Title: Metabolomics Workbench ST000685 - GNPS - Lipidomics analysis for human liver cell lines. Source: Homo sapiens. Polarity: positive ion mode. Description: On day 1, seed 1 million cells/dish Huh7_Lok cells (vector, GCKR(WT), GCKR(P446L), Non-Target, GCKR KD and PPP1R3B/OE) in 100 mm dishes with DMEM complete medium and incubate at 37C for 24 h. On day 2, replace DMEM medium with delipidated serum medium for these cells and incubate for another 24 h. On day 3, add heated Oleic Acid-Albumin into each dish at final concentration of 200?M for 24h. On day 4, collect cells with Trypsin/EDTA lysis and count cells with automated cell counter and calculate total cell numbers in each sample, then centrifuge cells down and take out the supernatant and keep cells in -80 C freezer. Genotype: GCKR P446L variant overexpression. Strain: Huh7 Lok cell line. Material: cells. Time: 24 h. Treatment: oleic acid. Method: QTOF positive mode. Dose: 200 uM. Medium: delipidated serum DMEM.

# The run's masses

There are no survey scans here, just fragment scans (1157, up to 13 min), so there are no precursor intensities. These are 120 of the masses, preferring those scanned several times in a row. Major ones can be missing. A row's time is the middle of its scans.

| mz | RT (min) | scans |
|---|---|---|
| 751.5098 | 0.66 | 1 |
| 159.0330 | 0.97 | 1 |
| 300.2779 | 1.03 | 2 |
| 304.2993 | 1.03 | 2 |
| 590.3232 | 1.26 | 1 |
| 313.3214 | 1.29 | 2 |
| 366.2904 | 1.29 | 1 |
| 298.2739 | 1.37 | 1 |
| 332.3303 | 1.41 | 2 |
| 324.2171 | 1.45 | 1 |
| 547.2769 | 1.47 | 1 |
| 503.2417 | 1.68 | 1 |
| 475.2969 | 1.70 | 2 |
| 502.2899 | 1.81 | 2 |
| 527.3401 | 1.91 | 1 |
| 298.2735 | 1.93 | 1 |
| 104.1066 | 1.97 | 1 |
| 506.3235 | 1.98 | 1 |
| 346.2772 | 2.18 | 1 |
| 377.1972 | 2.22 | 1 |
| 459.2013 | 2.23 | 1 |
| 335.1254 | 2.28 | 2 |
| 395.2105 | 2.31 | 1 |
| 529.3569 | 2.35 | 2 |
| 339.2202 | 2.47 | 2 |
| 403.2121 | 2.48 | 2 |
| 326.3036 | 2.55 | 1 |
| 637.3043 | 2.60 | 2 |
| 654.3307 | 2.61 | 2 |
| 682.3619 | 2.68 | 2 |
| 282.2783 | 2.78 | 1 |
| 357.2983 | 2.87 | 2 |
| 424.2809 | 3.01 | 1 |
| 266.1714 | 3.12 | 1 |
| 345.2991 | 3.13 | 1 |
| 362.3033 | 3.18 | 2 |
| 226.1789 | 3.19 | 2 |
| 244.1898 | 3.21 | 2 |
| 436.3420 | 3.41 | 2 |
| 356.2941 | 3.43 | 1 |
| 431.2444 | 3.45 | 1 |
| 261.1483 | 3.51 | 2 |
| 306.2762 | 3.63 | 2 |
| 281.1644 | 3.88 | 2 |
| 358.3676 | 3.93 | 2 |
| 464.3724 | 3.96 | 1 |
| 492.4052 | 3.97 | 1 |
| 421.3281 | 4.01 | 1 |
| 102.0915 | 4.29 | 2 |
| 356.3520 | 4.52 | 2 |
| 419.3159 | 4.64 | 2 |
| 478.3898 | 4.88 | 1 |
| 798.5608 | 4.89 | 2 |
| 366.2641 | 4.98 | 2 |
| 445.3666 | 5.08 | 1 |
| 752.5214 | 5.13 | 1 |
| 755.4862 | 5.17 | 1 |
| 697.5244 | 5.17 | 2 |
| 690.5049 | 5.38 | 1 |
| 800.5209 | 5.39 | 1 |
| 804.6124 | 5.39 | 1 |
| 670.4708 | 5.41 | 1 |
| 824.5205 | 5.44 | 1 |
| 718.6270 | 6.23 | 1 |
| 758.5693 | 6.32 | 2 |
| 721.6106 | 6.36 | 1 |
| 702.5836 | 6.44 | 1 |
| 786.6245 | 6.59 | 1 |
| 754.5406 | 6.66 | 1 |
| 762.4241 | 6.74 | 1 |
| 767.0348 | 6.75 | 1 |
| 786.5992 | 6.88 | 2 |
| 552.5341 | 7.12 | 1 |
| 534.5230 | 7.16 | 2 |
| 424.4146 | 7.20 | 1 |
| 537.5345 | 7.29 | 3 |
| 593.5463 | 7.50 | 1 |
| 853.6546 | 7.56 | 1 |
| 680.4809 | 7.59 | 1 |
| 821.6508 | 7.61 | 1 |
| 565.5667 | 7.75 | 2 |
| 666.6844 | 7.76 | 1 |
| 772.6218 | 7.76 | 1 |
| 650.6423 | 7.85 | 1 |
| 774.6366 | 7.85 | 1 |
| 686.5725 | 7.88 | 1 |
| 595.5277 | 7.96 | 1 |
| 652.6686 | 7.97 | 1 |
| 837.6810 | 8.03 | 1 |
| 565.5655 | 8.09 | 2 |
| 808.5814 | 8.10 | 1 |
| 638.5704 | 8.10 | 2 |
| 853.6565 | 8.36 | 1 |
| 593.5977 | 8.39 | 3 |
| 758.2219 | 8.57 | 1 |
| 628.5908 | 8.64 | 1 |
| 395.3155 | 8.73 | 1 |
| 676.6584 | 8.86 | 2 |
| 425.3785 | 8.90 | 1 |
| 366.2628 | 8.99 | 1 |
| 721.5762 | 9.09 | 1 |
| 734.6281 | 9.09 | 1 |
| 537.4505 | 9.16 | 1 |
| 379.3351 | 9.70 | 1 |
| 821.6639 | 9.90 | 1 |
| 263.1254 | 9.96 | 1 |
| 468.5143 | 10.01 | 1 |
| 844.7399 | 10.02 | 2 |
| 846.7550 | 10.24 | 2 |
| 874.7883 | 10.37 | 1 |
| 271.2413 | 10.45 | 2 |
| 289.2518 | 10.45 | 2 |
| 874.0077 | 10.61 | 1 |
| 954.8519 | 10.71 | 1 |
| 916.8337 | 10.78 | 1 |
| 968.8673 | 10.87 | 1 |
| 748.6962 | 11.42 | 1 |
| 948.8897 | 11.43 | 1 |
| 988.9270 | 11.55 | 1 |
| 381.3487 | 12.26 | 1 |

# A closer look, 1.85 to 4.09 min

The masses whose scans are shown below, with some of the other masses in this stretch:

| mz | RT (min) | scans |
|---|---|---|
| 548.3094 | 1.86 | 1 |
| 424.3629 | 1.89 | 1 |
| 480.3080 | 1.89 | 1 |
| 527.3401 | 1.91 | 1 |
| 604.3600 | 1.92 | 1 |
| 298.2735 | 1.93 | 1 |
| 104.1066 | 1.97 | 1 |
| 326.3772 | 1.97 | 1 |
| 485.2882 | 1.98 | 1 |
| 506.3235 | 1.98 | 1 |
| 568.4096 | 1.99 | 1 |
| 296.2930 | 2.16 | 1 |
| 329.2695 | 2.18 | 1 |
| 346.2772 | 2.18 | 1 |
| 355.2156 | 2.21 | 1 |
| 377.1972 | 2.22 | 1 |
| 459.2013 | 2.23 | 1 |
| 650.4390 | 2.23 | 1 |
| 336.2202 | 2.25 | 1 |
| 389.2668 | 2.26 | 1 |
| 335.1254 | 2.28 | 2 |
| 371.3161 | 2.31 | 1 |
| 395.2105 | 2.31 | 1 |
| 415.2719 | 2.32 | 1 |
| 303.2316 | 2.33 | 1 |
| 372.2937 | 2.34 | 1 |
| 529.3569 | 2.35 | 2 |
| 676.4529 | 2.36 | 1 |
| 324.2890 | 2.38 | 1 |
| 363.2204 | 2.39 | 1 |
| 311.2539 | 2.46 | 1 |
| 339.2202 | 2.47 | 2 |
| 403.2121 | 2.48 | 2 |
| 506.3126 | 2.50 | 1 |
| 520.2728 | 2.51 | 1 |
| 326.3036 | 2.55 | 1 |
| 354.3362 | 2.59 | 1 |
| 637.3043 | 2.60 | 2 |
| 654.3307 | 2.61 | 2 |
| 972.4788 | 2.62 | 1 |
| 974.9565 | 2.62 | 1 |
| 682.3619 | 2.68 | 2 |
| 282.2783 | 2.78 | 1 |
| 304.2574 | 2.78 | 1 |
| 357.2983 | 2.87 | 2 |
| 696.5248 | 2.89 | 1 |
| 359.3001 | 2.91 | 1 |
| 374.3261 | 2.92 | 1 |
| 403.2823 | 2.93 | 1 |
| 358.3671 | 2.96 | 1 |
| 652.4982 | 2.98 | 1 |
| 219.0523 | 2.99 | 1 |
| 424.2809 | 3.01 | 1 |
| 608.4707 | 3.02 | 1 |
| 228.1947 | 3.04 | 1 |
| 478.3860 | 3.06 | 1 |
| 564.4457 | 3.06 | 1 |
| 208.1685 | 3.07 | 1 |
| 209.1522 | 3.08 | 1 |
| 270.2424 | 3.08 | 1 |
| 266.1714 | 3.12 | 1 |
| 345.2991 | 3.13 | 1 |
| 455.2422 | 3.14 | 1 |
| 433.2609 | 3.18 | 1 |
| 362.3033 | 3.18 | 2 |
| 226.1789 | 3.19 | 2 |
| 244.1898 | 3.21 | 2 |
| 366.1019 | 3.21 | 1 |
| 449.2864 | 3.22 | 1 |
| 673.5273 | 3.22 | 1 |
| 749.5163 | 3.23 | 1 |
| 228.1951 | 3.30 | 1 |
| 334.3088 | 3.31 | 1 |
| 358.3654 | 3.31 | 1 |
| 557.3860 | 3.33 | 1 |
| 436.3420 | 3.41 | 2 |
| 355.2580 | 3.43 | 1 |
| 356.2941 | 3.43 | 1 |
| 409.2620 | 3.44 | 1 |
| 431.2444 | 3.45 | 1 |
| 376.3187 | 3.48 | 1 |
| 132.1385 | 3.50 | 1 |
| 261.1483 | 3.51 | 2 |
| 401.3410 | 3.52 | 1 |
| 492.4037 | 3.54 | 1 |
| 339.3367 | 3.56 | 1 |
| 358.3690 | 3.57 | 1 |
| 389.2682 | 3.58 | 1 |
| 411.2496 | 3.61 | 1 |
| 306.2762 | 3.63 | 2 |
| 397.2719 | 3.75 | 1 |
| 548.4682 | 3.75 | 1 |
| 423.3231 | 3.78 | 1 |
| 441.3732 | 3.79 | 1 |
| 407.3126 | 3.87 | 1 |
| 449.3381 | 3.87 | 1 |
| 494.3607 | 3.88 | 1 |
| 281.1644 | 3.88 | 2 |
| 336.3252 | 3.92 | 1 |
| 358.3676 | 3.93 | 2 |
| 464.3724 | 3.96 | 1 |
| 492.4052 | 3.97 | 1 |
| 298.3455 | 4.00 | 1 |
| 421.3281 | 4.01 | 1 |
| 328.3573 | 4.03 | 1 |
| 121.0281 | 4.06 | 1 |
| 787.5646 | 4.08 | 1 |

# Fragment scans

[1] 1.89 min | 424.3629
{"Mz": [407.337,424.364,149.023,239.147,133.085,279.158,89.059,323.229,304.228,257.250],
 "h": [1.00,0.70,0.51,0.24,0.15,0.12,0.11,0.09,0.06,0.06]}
[M+NH4]+ of C22H46O6; a weak lead is Laureth-5, CCCCCCCCCCCCOCCOCCOCCOCCOCCO or something close to it. Likely class: Organooxygen compounds.
Peaks:
- 239.147: C10H23O6+
- 407.337: C22H47O6+ (loss of NH3)
- 424.364: C22H50NO6+ precursor

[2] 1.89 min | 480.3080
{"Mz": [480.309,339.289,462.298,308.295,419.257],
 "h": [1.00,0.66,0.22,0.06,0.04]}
[M+H]+ of LPE 18:1, C23H46NO7P (rule-based lipid annotation).
Peaks:
- 308.295: C20H38NO+
- 339.289: C21H39O3+
- 419.257: C21H40O6P+ (loss of C2H7NO)
- 462.298: C23H45NO6P+ (loss of H2O)
- 480.309: C23H47NO7P+ precursor

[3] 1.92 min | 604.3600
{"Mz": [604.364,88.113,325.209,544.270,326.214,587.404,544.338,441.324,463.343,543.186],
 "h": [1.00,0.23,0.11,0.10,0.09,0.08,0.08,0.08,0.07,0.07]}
Mass differences fit C2H4O2 to 544.338, C2H8NO4P to 463.343. Small ions: 88.113 C5H14N+.

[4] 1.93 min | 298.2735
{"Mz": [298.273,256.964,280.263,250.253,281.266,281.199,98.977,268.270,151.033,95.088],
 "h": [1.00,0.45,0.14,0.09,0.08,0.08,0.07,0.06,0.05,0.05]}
Composition C18H36NO2+; not identified further.

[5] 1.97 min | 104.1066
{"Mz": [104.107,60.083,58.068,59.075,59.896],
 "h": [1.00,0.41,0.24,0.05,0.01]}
Composition C5H14NO+; not identified further. This scan alone may not settle the call.

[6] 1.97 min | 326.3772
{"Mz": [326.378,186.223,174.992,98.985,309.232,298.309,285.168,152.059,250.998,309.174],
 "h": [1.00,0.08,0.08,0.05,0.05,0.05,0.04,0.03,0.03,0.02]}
[M]+ of C22H48N; a weak lead is Didecyl-dimethylammonium, CCCCCCCCCC[N+](C)(C)CCCCCCCCCC or something close to it.

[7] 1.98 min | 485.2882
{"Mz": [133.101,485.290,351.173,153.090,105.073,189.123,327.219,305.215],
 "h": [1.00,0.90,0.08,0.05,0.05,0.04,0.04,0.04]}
Likely CCCc1ccc(C2OC(C(O)CO)C3OC(c4ccc(CCC)cc4)OC(CCC)C3O2)cc1 (C29H40O6, [M+H]+). Likely class: Benzene and substituted derivatives. This scan alone may not settle the call.
Possible structures for C29H40O6 [M+H]+ (probability):
- CCCc1ccc(C2OC(C(O)CO)C3OC(c4ccc(CCC)cc4)OC(CCC)C3O2)cc1 (0.80)
- something else (0.20)
Peaks:
- 133.101: C10H13+
- 153.090: C9H13O2+
- 485.290: C29H41O6+ precursor

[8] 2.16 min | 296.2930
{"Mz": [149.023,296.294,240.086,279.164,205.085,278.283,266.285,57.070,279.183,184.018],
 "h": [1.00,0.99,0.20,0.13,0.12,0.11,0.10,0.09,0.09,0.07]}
Mass differences fit H2O to 278.283. Small ions: 57.070 C4H9+.

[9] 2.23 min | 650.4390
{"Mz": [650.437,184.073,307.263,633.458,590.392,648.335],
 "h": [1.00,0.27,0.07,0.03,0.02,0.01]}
Probably PC 25:1;O, C33H64NO9P, as [M+H]+.
Peaks:
- 184.073: C5H15NO4P+
- 307.263: C20H35O2+
- 650.437: C33H65NO9P+ precursor

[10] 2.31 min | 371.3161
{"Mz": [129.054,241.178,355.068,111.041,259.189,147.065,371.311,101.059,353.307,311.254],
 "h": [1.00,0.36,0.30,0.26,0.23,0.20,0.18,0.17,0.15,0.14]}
Ion C22H43O4+, likely [M+H]+ of C22H42O4; structure open. Likely class: Fatty Acyls.
Peaks:
- 101.059: C5H9O2+
- 129.054: C6H9O3+
- 147.065: C6H11O4+
- 241.178: C14H25O3+
- 259.189: C14H27O4+
- 371.311: C22H43O4+ precursor

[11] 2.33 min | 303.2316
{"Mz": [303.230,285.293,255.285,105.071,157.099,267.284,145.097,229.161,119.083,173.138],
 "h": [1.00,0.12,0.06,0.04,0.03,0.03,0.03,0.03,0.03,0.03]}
Ion C20H31O2+, likely [M+H]+ of C20H30O2; structure open.

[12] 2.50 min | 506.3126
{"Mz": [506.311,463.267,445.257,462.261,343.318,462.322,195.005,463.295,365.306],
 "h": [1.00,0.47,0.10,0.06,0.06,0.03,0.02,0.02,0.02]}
A weak lead: LPE 18:0, C23H48NO7P, [M+Na]+. The selected precursor is its M+2 isotope peak.

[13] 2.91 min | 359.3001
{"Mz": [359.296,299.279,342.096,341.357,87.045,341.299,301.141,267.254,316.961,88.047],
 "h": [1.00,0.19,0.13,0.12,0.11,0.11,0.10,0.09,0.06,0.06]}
Mass differences fit C2H4O2 to 299.279. Small ions: 87.045 C4H7O2+.

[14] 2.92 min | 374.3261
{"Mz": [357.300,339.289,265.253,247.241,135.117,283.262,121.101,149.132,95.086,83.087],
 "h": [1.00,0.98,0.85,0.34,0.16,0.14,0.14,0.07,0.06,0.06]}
[M+NH4]+ of MG 18:1, C21H40O4.
Peaks:
- 95.086: C7H11+
- 121.101: C9H13+
- 135.117: C10H15+
- 149.132: C11H17+
- 247.241: C18H31+
- 265.253: C18H33O+
- 283.262: C18H35O2+ (loss of C3H9NO2)
- 339.289: C21H39O3+ (loss of H2O + NH3)
- 357.300: C21H41O4+ (loss of NH3)

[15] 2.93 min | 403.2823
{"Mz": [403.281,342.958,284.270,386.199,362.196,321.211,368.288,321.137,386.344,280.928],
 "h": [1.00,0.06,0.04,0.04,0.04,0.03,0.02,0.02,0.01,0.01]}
Best ion formula, uncertain: C23H40NaO4+. Another ion of the same compound would help confirm this.

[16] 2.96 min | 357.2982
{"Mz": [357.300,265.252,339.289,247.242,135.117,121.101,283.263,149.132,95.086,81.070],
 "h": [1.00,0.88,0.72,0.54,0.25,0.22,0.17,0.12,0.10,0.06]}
Comes out with scan 14, and together they fit one molecule, C21H40O4, as [M+NH4]+ there and [M+H]+ here. [M+H]+ of MG 18:1, C21H40O4; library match, given at the level the spectrum supports. Compound class: monoacylglycerol.
Peaks:
- 81.070: C6H9+
- 95.086: C7H11+
- 121.101: C9H13+
- 135.117: C10H15+
- 149.132: C11H17+
- 247.242: C18H31+
- 265.252: C18H33O+ (loss of C3H8O3)
- 283.263: C18H35O2+ (loss of C3H6O2)
- 339.289: C21H39O3+ (loss of H2O)
- 357.300: C21H41O4+ precursor

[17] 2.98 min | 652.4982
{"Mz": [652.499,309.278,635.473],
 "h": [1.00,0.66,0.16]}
Ion C34H70NO10+, likely [M+NH4]+ of C34H66O10; structure open.
Possible structures for C34H66O10 [M+NH4]+ (probability):
- CCCCCCCCC=CCCCCCCCC(=O)OCCOCCOCCOCCOCCOCCOCCOCCO (0.46)
- something else (0.54)
Peaks:
- 309.278: C20H37O2+
- 635.473: C34H67O10+ (loss of NH3)
- 652.499: C34H70NO10+ precursor

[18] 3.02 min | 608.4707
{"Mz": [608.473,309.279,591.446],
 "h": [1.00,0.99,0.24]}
Ion C32H66NO9+, likely [M+NH4]+ of C32H62O9; structure open. Likely class: Fatty Acyls.
Possible structures for C32H62O9 [M+NH4]+ (probability):
- CCCCCCCCC=CCCCCCCCC(=O)OCCOCCOCCOCCOCCOCCOCCO (in silico) (0.16)
- something else (0.84)
Peaks:
- 309.279: C20H37O2+
- 591.446: C32H63O9+ (loss of NH3)
- 608.473: C32H66NO9+ precursor

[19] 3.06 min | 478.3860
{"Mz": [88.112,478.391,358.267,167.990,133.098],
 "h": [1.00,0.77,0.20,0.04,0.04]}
Composition C29H52NO4+; not identified further. This scan alone may not settle the call.
Peaks:
- 88.112: C5H14N+
- 478.391: C29H52NO4+ precursor

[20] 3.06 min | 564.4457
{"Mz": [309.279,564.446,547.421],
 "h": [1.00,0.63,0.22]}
Best ion formula, uncertain: C30H62NO8+.
Peaks:
- 309.279: C20H37O2+
- 547.421: C30H59O8+ (loss of NH3)
- 564.446: C30H62NO8+ precursor

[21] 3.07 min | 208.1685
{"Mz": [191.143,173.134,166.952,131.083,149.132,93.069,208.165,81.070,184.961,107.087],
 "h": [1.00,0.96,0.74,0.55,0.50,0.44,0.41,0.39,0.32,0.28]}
Composition C13H22NO+; not identified further. This scan alone may not settle the call.

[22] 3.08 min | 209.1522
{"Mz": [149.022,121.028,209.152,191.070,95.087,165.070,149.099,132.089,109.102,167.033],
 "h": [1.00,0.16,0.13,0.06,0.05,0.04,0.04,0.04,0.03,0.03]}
Best ion formula, uncertain: C13H21O2+. The call may need more than this one scan. Some main peaks are unassigned, so the spectrum may be mixed.

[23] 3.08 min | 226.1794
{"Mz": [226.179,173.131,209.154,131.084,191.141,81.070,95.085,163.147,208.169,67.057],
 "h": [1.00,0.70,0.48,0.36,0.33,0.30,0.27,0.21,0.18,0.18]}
Composition C13H24NO2+; not identified further.
Peaks:
- 81.070: C6H9+
- 95.085: C7H11+
- 131.084: C10H11+
- 163.147: C12H19+ (loss of CH5NO2)
- 173.131: C13H17+ (loss of 2 H2O + NH3)
- 191.141: C13H19O+ (loss of H2O + NH3)
- 208.169: C13H22NO+ (loss of H2O)
- 209.154: C13H21O2+ (loss of NH3)
- 226.179: C13H24NO2+ precursor

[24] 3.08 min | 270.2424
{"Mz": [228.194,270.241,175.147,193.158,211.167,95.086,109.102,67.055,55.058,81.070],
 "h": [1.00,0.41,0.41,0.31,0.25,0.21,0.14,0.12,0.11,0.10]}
Composition C16H32NO2+; not identified further.
Peaks:
- 67.055: C5H7+
- 81.070: C6H9+
- 95.086: C7H11+
- 109.102: C8H13+
- 175.147: C13H19+
- 193.158: C13H21O+
- 211.167: C13H23O2+ (loss of C3H9N)
- 228.194: C13H26NO2+ (loss of C3H6)
- 270.241: C16H32NO2+ precursor

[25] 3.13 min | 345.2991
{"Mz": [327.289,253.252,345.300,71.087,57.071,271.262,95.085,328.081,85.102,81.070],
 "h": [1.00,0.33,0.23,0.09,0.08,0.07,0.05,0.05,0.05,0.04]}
Composition C20H41O4+; not identified further. Likely class: Glycerolipids.
Peaks:
- 57.071: C4H9+
- 85.102: C6H13+
- 95.085: C7H11+
- 253.252: C17H33O+ (loss of C3H8O3)
- 271.262: C17H35O2+ (loss of C3H6O2)
- 327.289: C20H39O3+ (loss of H2O)
- 345.300: C20H41O4+ precursor

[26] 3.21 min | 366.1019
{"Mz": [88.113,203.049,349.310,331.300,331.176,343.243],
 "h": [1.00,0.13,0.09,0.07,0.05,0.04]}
Small ions: 88.113 C5H14N+. Candidate ion formulas, none certain: C19H22Cl2NO2+ 0.24.

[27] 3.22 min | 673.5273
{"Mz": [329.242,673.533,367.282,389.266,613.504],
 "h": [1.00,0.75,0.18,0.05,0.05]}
Candidate ion formulas, none certain: C37H74N2O6P+ 0.32; C39H69N4O5+ 0.09.

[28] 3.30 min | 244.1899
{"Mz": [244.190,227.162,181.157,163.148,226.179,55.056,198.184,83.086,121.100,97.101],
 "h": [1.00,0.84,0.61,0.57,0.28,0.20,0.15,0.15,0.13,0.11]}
Composition C13H26NO3+; not identified further. Likely class: Fatty Acyls.
Possible structures for C13H25NO3 [M+H]+ (probability):
- 13-amino-13-oxotridecanoic acid, NC(=O)CCCCCCCCCCCC(=O)O (in silico) (0.11)
- something else (0.89)
Peaks:
- 83.086: C6H11+
- 97.101: C7H13+
- 121.100: C9H13+
- 163.148: C12H19+
- 181.157: C12H21O+ (loss of CH5NO2)
- 198.184: C12H24NO+ (loss of CH2O2)
- 226.179: C13H24NO2+ (loss of H2O)
- 227.162: C13H23O3+ (loss of NH3)
- 244.190: C13H26NO3+ precursor

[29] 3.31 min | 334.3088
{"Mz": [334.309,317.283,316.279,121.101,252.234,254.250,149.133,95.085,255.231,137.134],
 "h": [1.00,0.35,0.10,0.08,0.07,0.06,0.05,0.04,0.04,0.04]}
Best ion formula, uncertain: C22H40NO+.
Peaks:
- 95.085: C7H11+
- 121.101: C9H13+
- 149.133: C11H17+
- 317.283: C22H37O+ (loss of NH3)
- 334.309: C22H40NO+ precursor

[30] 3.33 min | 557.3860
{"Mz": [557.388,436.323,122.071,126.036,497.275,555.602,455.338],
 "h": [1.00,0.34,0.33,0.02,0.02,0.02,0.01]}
Ion C32H53N4O2S+, likely [M]+ of C32H53N4O2S; structure open. Likely class: Diazines.
Possible structures for C32H53N4O2S [M]+ (probability):
- CCCCCCCCC=CCCCCCCCCCC(=O)OCCc1sc[n+](Cc2cnc(C)nc2N)c1C (in silico) (0.12)
- CCCCCCCCC=CCCCCCCCCCC(=O)Nc1nc(C)ncc1C[n+]1csc(CCO)c1C (in silico) (0.08)
- something else (0.80)
Peaks:
- 122.071: C6H8N3+
- 126.036: C6H8NS+
- 557.388: C32H53N4O2S+ precursor

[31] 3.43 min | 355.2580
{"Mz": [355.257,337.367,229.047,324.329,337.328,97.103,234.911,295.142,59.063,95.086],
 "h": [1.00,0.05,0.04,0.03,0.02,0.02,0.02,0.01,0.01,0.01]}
Small ions: 95.086 C7H11+.

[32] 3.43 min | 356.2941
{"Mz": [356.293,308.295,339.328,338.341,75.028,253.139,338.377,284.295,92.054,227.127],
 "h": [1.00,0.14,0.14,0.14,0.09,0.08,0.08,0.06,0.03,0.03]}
Best ion formula, uncertain: C22H39NNaO+. Another ion of the same compound would help confirm this.

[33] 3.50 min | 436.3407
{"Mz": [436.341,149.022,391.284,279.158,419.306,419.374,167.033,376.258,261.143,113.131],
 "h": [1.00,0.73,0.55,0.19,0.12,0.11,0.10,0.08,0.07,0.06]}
Ion C26H46NO4+, likely [M+NH4]+ of C26H42O4; structure open. Likely class: Benzene and substituted derivatives.
Peaks:
- 113.131: C8H17+
- 149.022: C8H5O3+
- 167.033: C8H7O4+
- 279.158: C16H23O4+
- 391.284: C24H39O4+ (loss of C2H7N)
- 436.341: C26H46NO4+ precursor

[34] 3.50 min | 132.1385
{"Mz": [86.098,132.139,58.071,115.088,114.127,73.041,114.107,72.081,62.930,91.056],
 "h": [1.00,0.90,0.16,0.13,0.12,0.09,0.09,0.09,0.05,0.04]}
Ion C7H18NO+, likely [M+H]+ of C7H17NO; structure open. Likely class: Organonitrogen compounds.
Peaks:
- 72.081: C4H10N+ (loss of C3H8O)
- 86.098: C5H12N+ (loss of C2H6O)
- 114.127: C7H16N+ (loss of H2O)
- 132.139: C7H18NO+ precursor

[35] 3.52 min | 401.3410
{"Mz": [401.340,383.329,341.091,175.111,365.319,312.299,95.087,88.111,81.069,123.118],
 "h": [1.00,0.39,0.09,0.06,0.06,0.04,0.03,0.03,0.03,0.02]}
Ion C27H45O2+, likely [M+H]+ of C27H44O2; structure open. Likely class: Steroids and steroid derivatives.
Possible structures for C27H44O2 [M+H]+ (probability):
- alfacalcidol, C=C1C(=CC=C2CCCC3(C)C2CCC3C(C)CCCC(C)C)CC(O)CC1O (0.35)
- cholesta-5,7-dien-3beta,25-diol, CC(CCCC(C)(C)O)C1CCC2C3=CC=C4CC(O)CCC4(C)C3CCC21C (0.05)
- 7-Oxocholesterol, CC(C)CCCC(C)C1CCC2C3C(=O)C=C4CC(O)CCC4(C)C3CCC12C (0.03)
- something else (0.57)
Peaks:
- 81.069: C6H9+
- 123.118: C9H15+
- 175.111: C12H15O+
- 365.319: C27H41+ (loss of 2 H2O)
- 383.329: C27H43O+ (loss of H2O)
- 401.340: C27H45O2+ precursor

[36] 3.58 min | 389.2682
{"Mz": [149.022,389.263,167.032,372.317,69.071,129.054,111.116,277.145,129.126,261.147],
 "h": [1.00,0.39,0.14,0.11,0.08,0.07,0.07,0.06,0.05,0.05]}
[M+H]+ of C24H36O4; a weak lead is 2-O-(2-cyclohexylethyl) 1-O-octyl benzene-1,2-dicarboxylate, CCCCCCCCOC(=O)c1ccccc1C(=O)OCCC1CCCCC1 or something close to it. Likely class: Benzene and substituted derivatives.
Possible structures for C24H36O4 [M+H]+ (probability):
- 2-O-(2-cyclohexylethyl) 1-O-octyl benzene-1,2-dicarboxylate, CCCCCCCCOC(=O)c1ccccc1C(=O)OCCC1CCCCC1 (0.13)
- 2-[(E)-hexadec-7-enoxy]carbonylbenzoic acid, CCCCCCCCC=CCCCCCCOC(=O)c1ccccc1C(=O)O (0.11)
- something else (0.76)
Peaks:
- 111.116: C8H15+
- 129.054: C6H9O3+
- 129.126: C8H17O+
- 149.022: C8H5O3+
- 167.032: C8H7O4+
- 261.147: C16H21O3+
- 277.145: C16H21O4+

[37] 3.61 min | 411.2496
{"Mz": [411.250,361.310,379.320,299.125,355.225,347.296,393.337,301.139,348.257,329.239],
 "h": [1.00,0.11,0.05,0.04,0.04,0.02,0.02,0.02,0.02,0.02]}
Comes out with scan 36, and together they fit one molecule, C24H36O4, as [M+H]+ there and [M+Na]+ here. The ion is then C24H36NaO4+.

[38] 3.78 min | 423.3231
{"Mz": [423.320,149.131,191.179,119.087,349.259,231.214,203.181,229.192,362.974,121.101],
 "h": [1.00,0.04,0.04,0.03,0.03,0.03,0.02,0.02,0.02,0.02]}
Small ions: 121.101 C9H13+.

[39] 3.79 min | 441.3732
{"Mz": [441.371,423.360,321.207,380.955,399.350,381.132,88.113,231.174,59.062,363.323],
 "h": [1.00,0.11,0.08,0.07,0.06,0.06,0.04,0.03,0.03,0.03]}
Best ion formula, uncertain: C30H49O2+.

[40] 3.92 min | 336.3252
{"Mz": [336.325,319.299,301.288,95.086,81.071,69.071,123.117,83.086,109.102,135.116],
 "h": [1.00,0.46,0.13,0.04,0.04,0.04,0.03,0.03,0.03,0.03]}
Composition C22H42NO+; not identified further.
Peaks:
- 81.071: C6H9+
- 83.086: C6H11+
- 95.086: C7H11+
- 109.102: C8H13+
- 123.117: C9H15+
- 135.116: C10H15+
- 301.288: C22H37+ (loss of H2O + NH3)
- 319.299: C22H39O+ (loss of NH3)
- 336.325: C22H42NO+ precursor

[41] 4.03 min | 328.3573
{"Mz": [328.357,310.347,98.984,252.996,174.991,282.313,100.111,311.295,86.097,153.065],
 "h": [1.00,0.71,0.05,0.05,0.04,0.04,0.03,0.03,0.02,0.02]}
Ion C21H46NO+, likely [M+H]+ of C21H45NO; structure open.
Peaks:
- 100.111: C6H14N+
- 282.313: C19H40N+ (loss of C2H6O)
- 310.347: C21H44N+ (loss of H2O)
- 328.357: C21H46NO+ precursor

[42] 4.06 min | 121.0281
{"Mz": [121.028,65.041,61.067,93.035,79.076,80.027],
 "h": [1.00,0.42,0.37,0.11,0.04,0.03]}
Ion C7H5O2+, likely [M+H]+ of C7H4O2; structure open.

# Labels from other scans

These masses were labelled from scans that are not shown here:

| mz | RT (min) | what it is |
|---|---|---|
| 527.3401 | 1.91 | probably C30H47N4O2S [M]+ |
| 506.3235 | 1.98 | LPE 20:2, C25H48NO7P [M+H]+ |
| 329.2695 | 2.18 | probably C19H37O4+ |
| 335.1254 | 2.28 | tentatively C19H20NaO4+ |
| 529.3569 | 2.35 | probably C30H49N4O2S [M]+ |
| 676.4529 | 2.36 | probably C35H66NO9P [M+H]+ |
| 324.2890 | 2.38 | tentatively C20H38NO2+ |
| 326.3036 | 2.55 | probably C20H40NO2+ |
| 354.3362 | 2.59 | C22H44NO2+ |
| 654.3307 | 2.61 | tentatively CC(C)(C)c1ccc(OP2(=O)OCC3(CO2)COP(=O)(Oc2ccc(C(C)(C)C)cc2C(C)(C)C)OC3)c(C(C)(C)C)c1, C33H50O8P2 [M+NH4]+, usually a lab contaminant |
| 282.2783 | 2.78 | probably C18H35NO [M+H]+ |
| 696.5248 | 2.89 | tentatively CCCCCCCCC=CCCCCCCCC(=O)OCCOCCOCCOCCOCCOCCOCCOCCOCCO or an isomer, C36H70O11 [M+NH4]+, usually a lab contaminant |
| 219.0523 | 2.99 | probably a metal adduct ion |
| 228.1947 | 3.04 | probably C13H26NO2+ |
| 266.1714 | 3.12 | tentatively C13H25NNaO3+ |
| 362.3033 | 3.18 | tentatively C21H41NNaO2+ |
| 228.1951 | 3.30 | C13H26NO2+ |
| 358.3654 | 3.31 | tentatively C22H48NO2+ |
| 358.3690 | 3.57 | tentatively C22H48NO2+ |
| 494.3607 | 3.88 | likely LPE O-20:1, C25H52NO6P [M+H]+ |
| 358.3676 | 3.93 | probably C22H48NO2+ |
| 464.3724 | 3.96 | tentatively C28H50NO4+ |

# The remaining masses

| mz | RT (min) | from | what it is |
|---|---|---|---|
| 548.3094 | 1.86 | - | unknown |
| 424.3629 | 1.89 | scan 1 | tentatively Laureth-5 or an isomer, C22H46O6 [M+NH4]+, usually a lab contaminant |
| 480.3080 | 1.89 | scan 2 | LPE 18:1, C23H46NO7P [M+H]+ |
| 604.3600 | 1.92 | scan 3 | unknown |
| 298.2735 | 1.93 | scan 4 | probably C18H36NO2+ |
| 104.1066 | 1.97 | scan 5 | probably C5H14NO+ |
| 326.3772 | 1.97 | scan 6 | tentatively Didecyl-dimethylammonium or an isomer, C22H48N [M]+, usually a lab contaminant |
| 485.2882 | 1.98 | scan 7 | likely CCCc1ccc(C2OC(C(O)CO)C3OC(c4ccc(CCC)cc4)OC(CCC)C3O2)cc1, C29H40O6 [M+H]+ |
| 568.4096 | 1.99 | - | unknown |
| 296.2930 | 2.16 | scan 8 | unknown |
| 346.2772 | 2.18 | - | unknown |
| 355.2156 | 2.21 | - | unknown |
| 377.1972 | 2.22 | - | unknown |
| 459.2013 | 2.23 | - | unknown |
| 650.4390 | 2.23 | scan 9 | likely PC 25:1;O, C33H64NO9P [M+H]+ |
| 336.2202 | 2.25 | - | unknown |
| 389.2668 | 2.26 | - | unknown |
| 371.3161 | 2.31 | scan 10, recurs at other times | probably C22H42O4 [M+H]+ (perhaps background, or a peak's tail) |
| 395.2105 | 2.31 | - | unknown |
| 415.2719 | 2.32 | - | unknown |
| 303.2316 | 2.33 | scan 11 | probably C20H30O2 [M+H]+ |
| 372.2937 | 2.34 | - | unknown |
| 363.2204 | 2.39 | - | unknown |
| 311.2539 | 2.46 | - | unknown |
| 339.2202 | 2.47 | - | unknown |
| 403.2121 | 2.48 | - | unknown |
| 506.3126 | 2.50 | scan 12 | perhaps an isotope peak of C23H48NNaO7P+ |
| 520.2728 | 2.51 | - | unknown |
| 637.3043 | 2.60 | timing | probably [M+H]+ of the molecule that gives 654.3307 (C33H50O8P2), usually a lab contaminant |
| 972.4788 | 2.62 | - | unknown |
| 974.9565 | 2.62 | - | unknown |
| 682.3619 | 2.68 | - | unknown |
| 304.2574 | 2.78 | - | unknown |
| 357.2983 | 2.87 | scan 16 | putatively MG 18:1, C21H40O4 [M+H]+ |
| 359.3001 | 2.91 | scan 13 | unknown |
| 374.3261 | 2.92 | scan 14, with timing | probably [M+NH4]+ of the molecule that gives 357.2983 (putatively MG 18:1) |
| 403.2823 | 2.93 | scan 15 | tentatively C23H40NaO4+ |
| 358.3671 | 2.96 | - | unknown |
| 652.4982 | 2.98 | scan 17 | probably C34H66O10 [M+NH4]+, in a PEG-type series, so probably a contaminant |
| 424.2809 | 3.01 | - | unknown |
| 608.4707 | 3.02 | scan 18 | probably C32H62O9 [M+NH4]+, in a PEG-type series, so probably a contaminant |
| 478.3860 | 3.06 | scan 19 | probably C29H52NO4+ |
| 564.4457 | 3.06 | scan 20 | tentatively C30H62NO8+, in a PEG-type series, so probably a contaminant |
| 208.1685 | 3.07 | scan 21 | probably C13H22NO+ |
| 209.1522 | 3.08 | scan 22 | tentatively C13H21O2+ (the spectrum may be mixed) |
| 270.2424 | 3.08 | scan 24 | C16H32NO2+ |
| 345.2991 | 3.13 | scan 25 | C20H41O4+ |
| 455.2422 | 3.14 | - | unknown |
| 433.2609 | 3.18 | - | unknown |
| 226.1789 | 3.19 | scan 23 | C13H24NO2+ |
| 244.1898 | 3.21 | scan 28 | C13H26NO3+ |
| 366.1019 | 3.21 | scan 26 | unknown |
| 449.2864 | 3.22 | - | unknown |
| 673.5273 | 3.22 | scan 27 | unknown |
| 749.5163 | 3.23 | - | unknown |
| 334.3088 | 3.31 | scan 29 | tentatively C22H40NO+ |
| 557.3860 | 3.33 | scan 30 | probably C32H53N4O2S [M]+ |
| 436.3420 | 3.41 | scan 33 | probably C26H42O4 [M+NH4]+ |
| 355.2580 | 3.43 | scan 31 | unknown |
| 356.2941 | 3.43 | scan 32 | tentatively C22H39NNaO+ |
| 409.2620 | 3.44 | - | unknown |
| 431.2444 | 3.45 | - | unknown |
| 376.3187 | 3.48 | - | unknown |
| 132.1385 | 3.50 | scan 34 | probably C7H17NO [M+H]+ |
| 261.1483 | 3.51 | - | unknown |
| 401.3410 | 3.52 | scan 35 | probably C27H44O2 [M+H]+ |
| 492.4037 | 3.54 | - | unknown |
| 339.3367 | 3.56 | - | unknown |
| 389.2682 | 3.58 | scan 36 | tentatively 2-O-(2-cyclohexylethyl) 1-O-octyl benzene-1,2-dicarboxylate or an isomer, C24H36O4 [M+H]+, usually a lab contaminant |
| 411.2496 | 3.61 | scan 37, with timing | probably [M+Na]+ of the molecule that gives 389.2682 (C24H36O4), usually a lab contaminant |
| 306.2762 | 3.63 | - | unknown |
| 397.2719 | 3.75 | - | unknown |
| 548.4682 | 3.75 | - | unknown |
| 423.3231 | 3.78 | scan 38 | unknown |
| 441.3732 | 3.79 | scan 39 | tentatively C30H49O2+ |
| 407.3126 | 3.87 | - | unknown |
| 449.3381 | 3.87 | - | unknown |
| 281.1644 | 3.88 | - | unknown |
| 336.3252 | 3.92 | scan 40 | C22H42NO+ |
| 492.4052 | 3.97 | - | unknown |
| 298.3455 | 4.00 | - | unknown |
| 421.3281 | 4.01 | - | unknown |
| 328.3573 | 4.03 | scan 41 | probably C21H45NO [M+H]+ |
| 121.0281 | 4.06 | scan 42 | probably C7H4O2 [M+H]+ |
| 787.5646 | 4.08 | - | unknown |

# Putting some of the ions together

- At 2.61 min, 2 masses probably come from one molecule, tentatively CC(C)(C)c1ccc(OP2(=O)OCC3(CO2)COP(=O)(Oc2ccc(C(C)(C)C)cc2C(C)(C)C)OC3)c(C(C)(C)C)c1 (C33H50O8P2), usually a lab contaminant: 654.3307 [M+NH4]+ and 637.3043 [M+H]+.
- At 2.87 min, 2 masses probably come from one molecule, putatively MG 18:1 (C21H40O4): 357.2983 [M+H]+ and 374.3261 [M+NH4]+.
- At 3.58 min, 2 masses probably come from one molecule, tentatively 2-O-(2-cyclohexylethyl) 1-O-octyl benzene-1,2-dicarboxylate or an isomer (C24H36O4), usually a lab contaminant: 389.2682 [M+H]+ and 411.2496 [M+Na]+.